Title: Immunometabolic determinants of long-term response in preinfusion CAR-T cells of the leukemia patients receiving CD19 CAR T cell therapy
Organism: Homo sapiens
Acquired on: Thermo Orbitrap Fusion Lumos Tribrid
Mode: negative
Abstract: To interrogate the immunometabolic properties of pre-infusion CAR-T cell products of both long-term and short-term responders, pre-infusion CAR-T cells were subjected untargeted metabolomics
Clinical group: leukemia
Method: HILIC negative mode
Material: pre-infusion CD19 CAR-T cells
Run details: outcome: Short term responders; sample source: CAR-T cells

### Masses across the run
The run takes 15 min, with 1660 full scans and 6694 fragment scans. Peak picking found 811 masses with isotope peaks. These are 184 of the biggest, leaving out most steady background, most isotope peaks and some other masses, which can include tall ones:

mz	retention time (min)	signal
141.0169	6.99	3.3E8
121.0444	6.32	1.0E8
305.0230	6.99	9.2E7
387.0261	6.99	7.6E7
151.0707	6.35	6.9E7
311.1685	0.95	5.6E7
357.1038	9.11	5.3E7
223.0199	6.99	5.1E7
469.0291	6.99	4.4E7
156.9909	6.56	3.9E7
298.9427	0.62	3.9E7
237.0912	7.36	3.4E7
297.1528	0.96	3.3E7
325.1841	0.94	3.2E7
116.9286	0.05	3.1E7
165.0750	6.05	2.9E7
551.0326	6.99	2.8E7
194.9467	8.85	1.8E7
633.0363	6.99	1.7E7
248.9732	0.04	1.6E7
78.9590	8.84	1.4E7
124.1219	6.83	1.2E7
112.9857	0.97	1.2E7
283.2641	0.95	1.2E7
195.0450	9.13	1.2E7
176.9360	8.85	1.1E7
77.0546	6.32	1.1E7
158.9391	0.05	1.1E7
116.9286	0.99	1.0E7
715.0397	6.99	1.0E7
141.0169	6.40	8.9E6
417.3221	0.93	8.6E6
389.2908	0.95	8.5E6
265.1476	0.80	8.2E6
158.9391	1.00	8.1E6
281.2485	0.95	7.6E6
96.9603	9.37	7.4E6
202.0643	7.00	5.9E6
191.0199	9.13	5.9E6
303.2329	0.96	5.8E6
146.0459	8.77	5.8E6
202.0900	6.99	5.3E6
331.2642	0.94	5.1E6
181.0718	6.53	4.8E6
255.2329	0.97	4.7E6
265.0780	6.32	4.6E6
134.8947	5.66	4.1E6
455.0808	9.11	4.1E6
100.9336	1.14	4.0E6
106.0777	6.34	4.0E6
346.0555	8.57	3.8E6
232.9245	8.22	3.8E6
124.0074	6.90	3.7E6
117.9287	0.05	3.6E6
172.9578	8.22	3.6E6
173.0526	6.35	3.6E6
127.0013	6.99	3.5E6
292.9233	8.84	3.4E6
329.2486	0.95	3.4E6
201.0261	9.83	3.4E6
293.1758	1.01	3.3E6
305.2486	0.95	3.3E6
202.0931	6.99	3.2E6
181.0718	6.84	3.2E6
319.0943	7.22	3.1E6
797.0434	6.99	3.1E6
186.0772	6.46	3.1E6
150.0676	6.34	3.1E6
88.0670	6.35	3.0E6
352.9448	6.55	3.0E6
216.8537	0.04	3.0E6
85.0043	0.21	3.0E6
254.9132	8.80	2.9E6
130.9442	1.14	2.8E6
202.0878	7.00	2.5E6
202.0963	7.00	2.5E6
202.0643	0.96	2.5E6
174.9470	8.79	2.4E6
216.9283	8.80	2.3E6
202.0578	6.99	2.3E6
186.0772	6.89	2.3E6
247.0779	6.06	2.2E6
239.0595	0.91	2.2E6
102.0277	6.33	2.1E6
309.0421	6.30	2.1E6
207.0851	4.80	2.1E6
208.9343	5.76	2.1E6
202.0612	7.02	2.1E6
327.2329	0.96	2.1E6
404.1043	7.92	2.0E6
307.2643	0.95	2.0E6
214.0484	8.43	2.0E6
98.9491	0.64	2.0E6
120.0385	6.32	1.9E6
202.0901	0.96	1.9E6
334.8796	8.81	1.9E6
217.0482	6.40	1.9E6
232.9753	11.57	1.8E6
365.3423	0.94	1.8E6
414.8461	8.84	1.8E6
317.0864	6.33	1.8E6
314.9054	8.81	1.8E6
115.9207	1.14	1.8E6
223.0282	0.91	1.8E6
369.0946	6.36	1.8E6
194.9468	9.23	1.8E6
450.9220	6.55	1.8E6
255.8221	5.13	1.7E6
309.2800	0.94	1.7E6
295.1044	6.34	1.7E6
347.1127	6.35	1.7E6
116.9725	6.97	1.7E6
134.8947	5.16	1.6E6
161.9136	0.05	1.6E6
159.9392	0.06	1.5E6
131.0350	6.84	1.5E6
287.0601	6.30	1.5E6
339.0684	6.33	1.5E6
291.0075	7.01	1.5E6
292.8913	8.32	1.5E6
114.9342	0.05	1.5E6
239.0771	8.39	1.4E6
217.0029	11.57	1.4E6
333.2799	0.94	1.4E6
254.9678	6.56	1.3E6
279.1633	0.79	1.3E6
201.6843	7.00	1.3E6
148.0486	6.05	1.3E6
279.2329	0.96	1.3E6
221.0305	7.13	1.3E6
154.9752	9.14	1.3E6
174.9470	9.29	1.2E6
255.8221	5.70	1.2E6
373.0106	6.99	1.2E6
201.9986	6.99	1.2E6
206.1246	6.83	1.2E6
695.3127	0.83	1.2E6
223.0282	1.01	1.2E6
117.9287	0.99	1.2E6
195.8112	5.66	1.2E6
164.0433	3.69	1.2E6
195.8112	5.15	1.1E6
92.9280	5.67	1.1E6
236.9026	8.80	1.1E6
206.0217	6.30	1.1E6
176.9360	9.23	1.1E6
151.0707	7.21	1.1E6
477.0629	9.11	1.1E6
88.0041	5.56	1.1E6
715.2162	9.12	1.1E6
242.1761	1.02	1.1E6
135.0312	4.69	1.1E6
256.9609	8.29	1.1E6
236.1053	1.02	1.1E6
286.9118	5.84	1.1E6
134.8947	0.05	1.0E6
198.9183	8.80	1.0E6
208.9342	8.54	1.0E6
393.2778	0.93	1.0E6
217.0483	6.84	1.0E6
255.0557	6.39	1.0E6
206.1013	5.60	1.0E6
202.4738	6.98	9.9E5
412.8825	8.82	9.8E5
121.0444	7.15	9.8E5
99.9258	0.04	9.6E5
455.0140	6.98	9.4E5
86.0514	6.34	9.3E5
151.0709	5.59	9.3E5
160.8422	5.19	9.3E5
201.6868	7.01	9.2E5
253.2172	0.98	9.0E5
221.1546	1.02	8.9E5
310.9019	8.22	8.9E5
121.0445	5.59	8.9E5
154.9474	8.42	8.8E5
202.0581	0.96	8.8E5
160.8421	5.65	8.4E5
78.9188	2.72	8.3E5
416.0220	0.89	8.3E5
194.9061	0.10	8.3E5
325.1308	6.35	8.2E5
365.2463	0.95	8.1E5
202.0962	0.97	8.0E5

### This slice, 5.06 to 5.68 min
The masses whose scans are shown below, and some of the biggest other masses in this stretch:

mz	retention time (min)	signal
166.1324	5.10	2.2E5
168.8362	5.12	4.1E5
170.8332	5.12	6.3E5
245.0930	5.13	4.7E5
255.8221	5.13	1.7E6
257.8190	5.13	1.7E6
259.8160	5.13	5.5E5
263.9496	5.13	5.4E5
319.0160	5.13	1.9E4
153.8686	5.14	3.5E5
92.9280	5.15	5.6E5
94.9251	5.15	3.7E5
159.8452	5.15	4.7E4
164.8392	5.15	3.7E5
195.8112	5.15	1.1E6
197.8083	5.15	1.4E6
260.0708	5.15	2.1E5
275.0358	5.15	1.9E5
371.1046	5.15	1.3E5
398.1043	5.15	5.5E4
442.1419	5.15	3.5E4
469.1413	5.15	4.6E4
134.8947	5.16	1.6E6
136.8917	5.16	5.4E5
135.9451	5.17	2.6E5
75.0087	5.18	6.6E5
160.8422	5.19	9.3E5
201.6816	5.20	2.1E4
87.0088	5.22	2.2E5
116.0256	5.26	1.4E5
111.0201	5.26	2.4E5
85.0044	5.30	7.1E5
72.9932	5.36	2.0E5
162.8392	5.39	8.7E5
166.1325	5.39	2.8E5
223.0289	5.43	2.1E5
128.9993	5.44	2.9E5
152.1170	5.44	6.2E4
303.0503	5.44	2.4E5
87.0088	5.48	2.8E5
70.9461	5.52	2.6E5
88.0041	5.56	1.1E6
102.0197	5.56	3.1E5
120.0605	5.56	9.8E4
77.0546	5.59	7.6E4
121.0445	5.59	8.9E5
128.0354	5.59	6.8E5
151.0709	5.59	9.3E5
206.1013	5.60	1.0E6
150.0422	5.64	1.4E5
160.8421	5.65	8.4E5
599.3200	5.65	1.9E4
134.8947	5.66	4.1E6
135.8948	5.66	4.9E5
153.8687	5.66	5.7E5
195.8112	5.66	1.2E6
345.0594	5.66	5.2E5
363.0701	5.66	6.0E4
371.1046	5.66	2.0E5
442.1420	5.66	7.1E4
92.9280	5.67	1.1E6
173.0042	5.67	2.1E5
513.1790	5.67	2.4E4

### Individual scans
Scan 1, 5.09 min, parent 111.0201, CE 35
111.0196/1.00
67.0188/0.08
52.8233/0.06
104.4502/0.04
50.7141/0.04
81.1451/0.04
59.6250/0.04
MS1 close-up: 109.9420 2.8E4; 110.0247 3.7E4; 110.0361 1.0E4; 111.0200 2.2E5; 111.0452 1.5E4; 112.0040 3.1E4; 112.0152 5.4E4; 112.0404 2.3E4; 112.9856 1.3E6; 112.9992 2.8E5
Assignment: Composition C4H3N2O2-; not identified further. A better scan would help confirm this.

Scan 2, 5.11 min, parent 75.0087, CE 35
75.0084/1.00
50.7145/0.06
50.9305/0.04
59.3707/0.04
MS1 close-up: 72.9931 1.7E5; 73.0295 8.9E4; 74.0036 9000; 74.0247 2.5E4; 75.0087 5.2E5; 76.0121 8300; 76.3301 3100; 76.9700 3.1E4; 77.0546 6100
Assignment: Composition C2H3O3-; not identified further. A better scan would help confirm this.

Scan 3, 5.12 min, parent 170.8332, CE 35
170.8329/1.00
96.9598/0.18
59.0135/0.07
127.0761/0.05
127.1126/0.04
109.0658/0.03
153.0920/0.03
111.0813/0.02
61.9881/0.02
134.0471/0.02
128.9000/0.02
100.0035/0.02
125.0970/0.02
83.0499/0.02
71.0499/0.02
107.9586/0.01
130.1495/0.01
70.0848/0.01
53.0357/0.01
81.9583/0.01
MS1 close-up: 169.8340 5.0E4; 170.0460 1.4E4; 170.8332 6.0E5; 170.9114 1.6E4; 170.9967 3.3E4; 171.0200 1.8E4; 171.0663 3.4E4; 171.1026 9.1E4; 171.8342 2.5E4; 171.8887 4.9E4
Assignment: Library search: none. Formula: undetermined.

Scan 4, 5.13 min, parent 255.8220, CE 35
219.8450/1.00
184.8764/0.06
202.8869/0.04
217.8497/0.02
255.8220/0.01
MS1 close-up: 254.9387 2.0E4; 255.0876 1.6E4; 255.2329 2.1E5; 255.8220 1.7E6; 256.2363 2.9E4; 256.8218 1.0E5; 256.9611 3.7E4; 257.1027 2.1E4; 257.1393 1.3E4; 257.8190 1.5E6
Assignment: Reads as inorganic or metal-containing ion.

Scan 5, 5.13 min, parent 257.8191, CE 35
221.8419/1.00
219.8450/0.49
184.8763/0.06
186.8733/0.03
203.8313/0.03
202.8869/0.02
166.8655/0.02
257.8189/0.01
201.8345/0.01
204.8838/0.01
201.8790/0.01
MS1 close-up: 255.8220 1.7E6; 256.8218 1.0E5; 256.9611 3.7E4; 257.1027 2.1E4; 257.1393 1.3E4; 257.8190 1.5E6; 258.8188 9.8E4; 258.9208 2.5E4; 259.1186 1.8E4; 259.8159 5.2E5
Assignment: Reads as inorganic or metal-containing ion.

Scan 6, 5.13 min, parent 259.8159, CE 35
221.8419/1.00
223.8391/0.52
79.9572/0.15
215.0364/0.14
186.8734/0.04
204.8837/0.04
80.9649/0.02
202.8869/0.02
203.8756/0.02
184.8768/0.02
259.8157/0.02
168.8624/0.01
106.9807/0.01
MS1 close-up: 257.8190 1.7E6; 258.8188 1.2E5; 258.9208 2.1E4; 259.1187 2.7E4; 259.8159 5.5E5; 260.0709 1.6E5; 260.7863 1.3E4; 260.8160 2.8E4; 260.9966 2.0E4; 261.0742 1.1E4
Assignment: Reads as inorganic or metal-containing ion.

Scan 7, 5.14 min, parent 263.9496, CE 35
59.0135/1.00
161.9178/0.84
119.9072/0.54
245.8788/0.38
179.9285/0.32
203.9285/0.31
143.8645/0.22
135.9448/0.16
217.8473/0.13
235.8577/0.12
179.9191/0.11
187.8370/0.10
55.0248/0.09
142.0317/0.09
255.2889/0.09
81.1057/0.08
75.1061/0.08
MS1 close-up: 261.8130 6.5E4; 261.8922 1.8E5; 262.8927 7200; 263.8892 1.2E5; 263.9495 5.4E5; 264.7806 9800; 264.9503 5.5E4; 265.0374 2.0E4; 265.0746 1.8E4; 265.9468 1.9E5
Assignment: Reads as inorganic or metal-containing ion.

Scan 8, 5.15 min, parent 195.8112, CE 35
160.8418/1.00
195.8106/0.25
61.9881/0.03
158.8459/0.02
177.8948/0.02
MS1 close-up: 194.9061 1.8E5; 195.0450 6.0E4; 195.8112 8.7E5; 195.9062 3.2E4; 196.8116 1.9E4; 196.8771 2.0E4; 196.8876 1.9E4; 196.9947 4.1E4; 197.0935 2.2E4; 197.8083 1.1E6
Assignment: Reads as inorganic or metal-containing ion. A better scan would help confirm this.

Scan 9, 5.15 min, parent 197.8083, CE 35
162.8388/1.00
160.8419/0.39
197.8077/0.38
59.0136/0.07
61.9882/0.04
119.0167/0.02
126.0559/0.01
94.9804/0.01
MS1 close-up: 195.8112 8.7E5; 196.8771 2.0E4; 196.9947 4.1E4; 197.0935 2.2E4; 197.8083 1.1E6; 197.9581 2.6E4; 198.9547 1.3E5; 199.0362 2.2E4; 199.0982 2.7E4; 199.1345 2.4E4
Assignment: Reads as inorganic or metal-containing ion.

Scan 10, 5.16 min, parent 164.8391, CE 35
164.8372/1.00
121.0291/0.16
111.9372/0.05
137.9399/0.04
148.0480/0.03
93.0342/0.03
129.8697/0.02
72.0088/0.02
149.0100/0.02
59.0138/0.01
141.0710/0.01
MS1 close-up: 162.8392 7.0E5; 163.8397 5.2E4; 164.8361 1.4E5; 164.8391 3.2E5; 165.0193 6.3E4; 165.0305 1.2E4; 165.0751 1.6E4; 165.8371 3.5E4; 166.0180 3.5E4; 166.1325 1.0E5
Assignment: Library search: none. Formula: undetermined.

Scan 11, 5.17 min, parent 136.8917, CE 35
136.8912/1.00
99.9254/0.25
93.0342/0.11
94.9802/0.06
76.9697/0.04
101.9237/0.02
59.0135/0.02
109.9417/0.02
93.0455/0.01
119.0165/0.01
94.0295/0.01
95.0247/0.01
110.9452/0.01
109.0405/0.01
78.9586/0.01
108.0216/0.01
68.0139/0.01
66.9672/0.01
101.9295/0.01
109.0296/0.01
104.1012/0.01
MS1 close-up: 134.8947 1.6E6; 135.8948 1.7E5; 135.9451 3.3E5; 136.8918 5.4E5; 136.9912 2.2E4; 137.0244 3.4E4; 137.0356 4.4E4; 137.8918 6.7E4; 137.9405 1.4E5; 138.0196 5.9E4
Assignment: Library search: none. Formula: undetermined.

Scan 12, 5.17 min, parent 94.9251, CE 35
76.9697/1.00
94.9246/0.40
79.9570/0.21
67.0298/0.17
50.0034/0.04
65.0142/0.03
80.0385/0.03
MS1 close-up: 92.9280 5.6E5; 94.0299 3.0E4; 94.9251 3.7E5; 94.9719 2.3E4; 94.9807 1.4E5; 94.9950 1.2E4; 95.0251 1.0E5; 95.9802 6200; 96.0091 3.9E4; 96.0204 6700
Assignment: Reads as inorganic or metal-containing ion.

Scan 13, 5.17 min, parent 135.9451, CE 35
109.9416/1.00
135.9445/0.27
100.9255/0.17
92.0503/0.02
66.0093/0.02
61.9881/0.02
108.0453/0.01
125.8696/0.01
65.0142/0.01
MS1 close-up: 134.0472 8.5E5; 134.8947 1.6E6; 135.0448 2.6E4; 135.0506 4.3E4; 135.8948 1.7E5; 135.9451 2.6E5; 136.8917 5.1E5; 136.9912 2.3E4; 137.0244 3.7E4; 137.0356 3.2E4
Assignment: Reads as inorganic or metal-containing ion.

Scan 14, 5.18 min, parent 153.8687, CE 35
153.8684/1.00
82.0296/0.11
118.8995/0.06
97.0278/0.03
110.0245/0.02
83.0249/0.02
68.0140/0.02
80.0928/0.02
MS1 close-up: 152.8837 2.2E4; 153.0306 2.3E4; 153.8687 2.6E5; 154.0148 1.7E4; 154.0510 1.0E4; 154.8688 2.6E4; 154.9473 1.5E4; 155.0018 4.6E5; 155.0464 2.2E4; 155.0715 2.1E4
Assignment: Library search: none. Formula: undetermined.

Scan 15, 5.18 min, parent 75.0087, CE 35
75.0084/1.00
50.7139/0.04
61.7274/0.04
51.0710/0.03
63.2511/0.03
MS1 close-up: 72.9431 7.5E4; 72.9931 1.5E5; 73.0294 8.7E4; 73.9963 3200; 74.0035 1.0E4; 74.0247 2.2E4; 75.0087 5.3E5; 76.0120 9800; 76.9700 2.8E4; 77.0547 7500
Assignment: Composition C2H3O3-; not identified further. A better scan would help confirm this.

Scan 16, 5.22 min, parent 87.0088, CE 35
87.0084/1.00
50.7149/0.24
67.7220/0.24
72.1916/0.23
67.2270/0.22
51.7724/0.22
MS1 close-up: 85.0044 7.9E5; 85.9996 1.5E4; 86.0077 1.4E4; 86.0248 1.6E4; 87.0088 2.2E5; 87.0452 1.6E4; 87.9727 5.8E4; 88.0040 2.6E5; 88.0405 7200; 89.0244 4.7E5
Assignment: Composition C3H3O3-; not identified further. A better scan would help confirm this.

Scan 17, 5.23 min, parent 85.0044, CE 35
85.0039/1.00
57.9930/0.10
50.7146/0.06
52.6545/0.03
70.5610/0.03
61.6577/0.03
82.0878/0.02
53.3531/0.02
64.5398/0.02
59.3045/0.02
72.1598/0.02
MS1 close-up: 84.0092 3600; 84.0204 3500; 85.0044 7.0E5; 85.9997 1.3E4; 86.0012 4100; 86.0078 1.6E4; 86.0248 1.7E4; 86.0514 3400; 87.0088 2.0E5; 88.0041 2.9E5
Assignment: Composition C2HN2O2-; not identified further. A better scan would help confirm this.

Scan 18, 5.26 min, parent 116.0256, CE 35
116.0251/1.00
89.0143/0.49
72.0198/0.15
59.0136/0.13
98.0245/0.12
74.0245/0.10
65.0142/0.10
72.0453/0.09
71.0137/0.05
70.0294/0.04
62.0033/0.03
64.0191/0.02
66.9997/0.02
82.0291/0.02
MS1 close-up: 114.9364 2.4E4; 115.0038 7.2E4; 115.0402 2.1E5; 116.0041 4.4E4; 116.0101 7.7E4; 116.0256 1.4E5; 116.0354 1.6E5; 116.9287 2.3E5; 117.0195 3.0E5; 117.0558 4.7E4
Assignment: C6H2N3-; most likely C6H3N3 as [M-H]-. No structure assigned. The spectrum may be mixed.

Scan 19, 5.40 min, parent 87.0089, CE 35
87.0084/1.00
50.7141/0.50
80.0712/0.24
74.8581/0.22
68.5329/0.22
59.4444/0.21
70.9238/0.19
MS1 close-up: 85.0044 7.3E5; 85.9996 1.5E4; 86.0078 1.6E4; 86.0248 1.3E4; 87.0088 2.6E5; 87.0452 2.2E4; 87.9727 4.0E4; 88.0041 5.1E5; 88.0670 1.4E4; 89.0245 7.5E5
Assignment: Composition C3H3O3-; not identified further. A better scan would help confirm this. Some main peaks are unassigned, so the spectrum may be mixed.

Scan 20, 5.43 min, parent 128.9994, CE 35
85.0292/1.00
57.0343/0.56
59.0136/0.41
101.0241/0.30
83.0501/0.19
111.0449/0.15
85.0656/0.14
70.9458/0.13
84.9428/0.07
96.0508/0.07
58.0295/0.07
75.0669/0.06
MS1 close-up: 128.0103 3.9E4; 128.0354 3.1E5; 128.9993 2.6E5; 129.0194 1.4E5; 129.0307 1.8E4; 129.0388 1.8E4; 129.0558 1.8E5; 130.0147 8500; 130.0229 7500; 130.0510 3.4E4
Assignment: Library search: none. Formula: undetermined. Small ions: 57.0343 C3H5O-. The spectrum may be mixed.

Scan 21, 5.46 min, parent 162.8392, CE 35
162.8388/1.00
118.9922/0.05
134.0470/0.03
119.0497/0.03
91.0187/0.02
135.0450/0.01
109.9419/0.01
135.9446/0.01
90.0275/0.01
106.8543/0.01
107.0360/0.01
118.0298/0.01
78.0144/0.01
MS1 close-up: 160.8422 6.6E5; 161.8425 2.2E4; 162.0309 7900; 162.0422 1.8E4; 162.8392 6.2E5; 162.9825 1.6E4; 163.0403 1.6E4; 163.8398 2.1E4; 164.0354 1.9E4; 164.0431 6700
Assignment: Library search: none. Formula: undetermined.

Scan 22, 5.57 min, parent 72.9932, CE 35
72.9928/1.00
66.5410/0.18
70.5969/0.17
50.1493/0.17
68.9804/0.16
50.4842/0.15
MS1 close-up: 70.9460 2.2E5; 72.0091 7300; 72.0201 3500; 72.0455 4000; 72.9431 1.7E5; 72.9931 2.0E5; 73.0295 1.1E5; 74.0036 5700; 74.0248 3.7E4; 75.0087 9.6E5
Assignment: Composition C2HO3-; not identified further. A better scan would help confirm this. The spectrum may be mixed.

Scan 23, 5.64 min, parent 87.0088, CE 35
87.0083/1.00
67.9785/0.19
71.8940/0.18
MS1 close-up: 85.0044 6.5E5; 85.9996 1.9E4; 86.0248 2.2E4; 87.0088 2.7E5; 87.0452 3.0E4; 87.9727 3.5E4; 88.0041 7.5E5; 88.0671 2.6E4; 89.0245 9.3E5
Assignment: Composition C3H3O3-; not identified further. A better scan would help confirm this.

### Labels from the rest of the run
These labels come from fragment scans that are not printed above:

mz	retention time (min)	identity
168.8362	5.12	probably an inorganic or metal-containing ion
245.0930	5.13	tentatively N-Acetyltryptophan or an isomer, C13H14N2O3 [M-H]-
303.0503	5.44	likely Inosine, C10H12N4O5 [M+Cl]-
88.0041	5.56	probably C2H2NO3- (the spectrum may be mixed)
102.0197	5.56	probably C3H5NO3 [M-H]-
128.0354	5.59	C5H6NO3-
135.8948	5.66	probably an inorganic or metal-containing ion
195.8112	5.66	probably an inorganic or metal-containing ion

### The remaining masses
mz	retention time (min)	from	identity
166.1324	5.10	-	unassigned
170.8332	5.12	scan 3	unassigned
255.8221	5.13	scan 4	probably an inorganic or metal-containing ion
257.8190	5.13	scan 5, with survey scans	probably an isotope peak of 255.8221
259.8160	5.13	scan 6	probably an inorganic or metal-containing ion
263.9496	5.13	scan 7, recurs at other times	probably an inorganic or metal-containing ion (perhaps background, or a peak's tail)
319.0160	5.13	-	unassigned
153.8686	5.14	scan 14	unassigned
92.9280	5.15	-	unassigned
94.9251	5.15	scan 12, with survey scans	probably an isotope peak of 92.9280
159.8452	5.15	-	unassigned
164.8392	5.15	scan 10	unassigned
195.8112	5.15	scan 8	probably an inorganic or metal-containing ion
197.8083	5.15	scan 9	probably an inorganic or metal-containing ion
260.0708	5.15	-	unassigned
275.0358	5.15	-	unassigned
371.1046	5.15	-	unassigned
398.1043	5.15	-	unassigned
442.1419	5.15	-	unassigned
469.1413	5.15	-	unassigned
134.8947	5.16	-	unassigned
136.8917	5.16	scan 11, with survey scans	probably an isotope peak of 134.8947
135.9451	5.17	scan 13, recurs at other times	probably an inorganic or metal-containing ion (perhaps background, or a peak's tail)
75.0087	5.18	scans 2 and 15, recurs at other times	probably C2H3O3- (perhaps background, or a peak's tail)
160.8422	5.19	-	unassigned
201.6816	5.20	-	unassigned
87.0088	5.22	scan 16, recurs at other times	probably C3H3O3- (perhaps background, or a peak's tail)
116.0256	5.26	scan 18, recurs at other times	probably C6H3N3 [M-H]- (the spectrum may be mixed) (perhaps background, or a peak's tail)
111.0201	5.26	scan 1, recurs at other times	probably C4H3N2O2- (perhaps background, or a peak's tail)
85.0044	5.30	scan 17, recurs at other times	probably C2HN2O2- (perhaps background, or a peak's tail)
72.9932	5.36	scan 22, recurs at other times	probably C2HO3- (the spectrum may be mixed) (perhaps background, or a peak's tail)
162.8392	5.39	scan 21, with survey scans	probably an isotope peak of 160.8422
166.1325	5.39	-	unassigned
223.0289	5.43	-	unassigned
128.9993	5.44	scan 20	unassigned
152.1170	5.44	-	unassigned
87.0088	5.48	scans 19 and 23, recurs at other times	probably C3H3O3- (the spectrum may be mixed) (perhaps background, or a peak's tail)
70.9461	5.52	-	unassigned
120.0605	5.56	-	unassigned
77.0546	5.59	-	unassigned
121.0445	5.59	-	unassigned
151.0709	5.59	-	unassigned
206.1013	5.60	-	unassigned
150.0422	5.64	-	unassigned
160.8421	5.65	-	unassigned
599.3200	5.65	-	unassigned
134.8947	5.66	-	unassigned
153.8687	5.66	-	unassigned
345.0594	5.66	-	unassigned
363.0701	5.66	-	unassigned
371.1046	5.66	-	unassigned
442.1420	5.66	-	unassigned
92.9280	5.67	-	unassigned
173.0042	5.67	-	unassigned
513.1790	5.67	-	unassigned